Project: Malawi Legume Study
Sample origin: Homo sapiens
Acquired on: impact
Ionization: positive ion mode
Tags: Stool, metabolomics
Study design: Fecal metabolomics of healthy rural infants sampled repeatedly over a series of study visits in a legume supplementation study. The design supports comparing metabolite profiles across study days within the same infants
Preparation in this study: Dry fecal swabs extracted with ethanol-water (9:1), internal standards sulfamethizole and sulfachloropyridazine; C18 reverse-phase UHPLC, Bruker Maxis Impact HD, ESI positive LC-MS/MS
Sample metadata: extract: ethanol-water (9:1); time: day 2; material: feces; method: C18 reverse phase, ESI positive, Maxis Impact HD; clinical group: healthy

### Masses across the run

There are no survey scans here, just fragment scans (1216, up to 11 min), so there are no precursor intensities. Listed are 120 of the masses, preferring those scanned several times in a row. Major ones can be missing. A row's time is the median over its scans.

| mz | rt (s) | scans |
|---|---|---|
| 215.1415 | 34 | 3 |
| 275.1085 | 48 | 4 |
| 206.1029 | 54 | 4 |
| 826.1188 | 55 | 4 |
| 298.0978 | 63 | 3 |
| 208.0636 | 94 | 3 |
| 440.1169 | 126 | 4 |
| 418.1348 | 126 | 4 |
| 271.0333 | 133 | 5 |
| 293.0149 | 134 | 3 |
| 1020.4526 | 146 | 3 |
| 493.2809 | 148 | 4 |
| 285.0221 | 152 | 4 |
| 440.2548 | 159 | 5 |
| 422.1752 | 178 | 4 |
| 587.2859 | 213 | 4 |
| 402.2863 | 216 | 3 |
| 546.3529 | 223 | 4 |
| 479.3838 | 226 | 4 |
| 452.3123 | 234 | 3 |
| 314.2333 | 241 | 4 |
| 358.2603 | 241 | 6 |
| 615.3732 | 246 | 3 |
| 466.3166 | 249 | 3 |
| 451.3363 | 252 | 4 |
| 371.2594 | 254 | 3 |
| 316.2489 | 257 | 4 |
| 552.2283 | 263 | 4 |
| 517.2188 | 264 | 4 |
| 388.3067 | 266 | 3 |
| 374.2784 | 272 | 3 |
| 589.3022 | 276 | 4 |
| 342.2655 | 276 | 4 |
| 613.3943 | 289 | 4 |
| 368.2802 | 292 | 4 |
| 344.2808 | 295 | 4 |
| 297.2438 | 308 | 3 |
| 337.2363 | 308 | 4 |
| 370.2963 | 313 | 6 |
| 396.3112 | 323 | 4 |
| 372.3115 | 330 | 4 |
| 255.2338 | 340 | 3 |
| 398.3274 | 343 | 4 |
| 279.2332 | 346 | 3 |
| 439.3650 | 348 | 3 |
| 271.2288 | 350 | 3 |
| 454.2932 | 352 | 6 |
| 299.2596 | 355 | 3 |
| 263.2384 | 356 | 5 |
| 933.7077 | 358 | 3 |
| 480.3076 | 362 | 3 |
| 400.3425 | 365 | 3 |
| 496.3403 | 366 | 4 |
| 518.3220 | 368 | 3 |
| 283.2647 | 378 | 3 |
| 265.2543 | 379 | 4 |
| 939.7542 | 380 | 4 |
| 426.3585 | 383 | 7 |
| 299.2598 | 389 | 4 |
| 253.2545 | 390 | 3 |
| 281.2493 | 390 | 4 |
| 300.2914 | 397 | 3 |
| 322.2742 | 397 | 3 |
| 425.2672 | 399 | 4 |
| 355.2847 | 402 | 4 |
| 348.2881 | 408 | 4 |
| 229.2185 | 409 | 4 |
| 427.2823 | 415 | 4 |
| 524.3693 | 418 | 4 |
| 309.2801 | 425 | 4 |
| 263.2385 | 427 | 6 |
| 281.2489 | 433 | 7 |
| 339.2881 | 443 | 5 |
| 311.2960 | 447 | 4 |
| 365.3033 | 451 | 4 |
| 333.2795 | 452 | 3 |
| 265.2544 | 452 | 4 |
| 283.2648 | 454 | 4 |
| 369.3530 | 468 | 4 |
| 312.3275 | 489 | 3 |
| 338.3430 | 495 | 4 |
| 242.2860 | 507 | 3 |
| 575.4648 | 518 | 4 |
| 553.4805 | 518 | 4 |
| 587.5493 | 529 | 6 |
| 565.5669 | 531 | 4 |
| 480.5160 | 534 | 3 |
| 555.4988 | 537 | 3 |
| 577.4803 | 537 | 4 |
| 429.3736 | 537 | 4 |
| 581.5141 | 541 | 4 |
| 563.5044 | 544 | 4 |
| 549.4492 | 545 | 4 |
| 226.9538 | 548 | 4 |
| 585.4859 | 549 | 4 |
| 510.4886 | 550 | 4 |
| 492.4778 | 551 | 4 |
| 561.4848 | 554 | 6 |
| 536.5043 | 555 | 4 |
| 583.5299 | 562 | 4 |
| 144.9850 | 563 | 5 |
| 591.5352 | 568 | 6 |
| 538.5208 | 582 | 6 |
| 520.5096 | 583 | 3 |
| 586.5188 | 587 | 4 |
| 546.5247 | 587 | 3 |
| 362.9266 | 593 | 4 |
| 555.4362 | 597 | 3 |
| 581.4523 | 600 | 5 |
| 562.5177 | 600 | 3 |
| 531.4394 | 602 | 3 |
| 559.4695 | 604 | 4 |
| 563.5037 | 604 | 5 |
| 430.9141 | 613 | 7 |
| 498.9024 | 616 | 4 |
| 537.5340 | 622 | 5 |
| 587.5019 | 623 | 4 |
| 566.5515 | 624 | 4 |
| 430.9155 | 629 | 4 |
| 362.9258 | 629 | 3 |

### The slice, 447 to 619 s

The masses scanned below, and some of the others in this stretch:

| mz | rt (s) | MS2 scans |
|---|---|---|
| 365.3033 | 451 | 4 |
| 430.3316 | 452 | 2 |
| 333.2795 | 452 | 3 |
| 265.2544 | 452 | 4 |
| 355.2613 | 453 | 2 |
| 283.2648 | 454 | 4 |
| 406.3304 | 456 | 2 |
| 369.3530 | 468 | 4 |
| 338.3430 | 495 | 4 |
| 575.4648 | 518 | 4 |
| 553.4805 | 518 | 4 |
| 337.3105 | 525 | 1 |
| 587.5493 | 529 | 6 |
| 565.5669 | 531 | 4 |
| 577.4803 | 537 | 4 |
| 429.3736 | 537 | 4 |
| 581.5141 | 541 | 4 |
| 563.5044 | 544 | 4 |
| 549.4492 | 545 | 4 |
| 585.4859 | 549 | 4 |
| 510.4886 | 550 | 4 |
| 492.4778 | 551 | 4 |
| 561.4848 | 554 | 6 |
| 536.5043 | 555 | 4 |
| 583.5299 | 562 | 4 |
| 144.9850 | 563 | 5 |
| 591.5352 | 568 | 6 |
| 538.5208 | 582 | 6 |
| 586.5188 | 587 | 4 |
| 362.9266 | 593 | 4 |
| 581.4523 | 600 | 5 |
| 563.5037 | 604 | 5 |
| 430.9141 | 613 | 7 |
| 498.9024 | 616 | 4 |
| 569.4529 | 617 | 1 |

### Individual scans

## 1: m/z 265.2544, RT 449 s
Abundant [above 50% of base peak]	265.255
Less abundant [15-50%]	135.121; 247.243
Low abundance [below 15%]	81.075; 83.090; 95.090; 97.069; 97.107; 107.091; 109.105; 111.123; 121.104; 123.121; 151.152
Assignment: Best ion formula, uncertain: C18H33O+. Possibly formed in the source.

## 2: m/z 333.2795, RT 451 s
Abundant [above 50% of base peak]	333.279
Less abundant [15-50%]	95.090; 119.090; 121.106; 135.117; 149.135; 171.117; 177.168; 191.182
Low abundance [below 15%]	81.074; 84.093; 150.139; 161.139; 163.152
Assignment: Best ion formula, uncertain: C22H37O2+.

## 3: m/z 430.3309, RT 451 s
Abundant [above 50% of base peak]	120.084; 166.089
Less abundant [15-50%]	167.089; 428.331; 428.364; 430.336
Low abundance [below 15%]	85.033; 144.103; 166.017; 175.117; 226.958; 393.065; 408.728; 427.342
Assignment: Composition C27H44NO3+; not identified further. This scan alone may not settle the call. Much of the strong signal is not assigned to this ion.

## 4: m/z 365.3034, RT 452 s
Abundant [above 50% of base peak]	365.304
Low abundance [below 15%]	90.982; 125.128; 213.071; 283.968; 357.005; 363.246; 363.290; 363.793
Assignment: Best ion formula, uncertain: C23H41O3+. This scan alone may not settle the call.

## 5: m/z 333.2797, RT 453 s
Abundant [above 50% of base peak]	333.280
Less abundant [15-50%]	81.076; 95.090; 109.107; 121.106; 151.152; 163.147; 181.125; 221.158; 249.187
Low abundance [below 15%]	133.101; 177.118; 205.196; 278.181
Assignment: Composition C22H37O2+; not identified further. Much of the strong signal is not assigned to this ion.

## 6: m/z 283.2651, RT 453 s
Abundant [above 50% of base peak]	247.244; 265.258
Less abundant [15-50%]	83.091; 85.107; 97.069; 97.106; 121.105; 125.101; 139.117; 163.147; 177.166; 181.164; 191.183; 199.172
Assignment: Composition C18H35O2+; not identified further. This scan alone may not settle the call. Much of the strong signal is not assigned to this ion.

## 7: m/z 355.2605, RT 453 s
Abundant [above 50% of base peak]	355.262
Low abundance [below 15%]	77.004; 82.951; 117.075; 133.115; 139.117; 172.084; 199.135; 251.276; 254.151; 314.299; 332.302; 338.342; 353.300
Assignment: Composition C22H36NaO2+; not identified further. This ion alone may not settle the call.

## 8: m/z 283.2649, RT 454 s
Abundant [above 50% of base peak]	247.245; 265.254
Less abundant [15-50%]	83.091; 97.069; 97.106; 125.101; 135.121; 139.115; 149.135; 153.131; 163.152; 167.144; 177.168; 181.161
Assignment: Composition C18H35O2+; not identified further. This scan alone may not settle the call. Much of the strong signal is not assigned to this ion.

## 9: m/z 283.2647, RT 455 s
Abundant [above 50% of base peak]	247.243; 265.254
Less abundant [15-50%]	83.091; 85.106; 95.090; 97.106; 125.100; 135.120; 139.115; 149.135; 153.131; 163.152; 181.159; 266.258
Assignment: Composition C18H35O2+; not identified further. This scan alone may not settle the call. Much of the strong signal is not assigned to this ion.

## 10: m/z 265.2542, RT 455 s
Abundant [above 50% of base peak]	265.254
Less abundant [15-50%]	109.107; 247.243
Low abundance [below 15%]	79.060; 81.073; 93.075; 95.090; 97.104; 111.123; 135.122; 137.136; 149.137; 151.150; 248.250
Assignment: Composition C18H33O+; not identified further.

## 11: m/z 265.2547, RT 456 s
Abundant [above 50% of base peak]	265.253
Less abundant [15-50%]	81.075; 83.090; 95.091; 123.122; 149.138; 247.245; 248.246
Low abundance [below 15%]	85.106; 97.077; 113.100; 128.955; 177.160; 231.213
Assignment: Composition C18H33O+; not identified further. Much of the strong signal is not assigned to this ion.

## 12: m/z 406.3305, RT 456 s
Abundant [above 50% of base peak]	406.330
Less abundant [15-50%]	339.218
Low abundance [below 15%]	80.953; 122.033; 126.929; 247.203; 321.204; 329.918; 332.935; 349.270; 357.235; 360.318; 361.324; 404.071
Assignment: Best ion formula, uncertain: C25H44NO3+. This scan alone may not settle the call.

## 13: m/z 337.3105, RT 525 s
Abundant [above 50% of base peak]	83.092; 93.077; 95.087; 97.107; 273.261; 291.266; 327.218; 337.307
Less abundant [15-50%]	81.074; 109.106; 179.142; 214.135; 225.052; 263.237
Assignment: Best ion formula, uncertain: C22H41O2+.

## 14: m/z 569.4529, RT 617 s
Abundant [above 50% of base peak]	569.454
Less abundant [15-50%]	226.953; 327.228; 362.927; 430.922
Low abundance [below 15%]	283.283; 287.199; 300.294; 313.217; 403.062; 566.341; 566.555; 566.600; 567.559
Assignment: No annotation.

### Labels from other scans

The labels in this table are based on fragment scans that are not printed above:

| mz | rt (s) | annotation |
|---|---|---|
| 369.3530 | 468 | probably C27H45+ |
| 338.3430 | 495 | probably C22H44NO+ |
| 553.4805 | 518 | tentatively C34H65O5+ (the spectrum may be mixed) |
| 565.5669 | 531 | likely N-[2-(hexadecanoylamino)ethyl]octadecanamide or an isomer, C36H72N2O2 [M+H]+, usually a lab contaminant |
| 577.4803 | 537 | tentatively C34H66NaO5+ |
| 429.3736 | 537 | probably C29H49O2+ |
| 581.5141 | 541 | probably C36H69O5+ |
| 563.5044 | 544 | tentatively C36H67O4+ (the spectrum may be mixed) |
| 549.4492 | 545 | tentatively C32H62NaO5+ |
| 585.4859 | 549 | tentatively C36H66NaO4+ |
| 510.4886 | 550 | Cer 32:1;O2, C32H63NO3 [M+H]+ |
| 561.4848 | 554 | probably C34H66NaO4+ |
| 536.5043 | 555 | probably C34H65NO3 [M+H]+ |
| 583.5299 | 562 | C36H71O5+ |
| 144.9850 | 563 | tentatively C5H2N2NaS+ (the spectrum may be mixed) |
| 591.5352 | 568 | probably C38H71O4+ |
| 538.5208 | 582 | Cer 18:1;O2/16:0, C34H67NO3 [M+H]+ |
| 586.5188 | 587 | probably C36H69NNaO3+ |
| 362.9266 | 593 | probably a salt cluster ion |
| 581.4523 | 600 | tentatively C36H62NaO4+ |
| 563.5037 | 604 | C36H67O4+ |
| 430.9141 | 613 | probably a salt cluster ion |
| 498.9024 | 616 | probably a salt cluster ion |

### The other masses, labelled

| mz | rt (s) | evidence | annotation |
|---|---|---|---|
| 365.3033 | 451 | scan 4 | tentatively C23H41O3+ |
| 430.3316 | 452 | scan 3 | probably C27H44NO3+ (the spectrum may be mixed) |
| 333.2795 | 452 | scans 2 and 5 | tentatively C22H37O2+ |
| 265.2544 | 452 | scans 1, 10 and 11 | tentatively C18H33O+ |
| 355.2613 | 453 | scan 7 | probably C22H36NaO2+ |
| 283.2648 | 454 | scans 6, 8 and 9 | probably C18H35O2+ (the spectrum may be mixed) |
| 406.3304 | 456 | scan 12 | tentatively C25H44NO3+ |
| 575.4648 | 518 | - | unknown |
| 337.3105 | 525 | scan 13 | tentatively C22H41O2+ |
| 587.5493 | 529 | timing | probably [M+Na]+ of the molecule that gives 565.5669 (likely N-[2-(hexadecanoylamino)ethyl]octadecanamide or an isomer), usually a lab contaminant |
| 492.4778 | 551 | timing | probably [M+H-H2O]+ of the molecule that gives 510.4886 (Cer 32:1;O2) |
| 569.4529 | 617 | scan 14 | unknown |

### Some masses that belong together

- At 531 s, 2 masses probably come from one molecule, likely N-[2-(hexadecanoylamino)ethyl]octadecanamide or an isomer (C36H72N2O2), usually a lab contaminant: 565.5669 [M+H]+ and 587.5493 [M+Na]+.
- At 550 s, 2 masses probably come from one molecule, Cer 32:1;O2 (C32H63NO3): 510.4886 [M+H]+ and 492.4778 [M+H-H2O]+.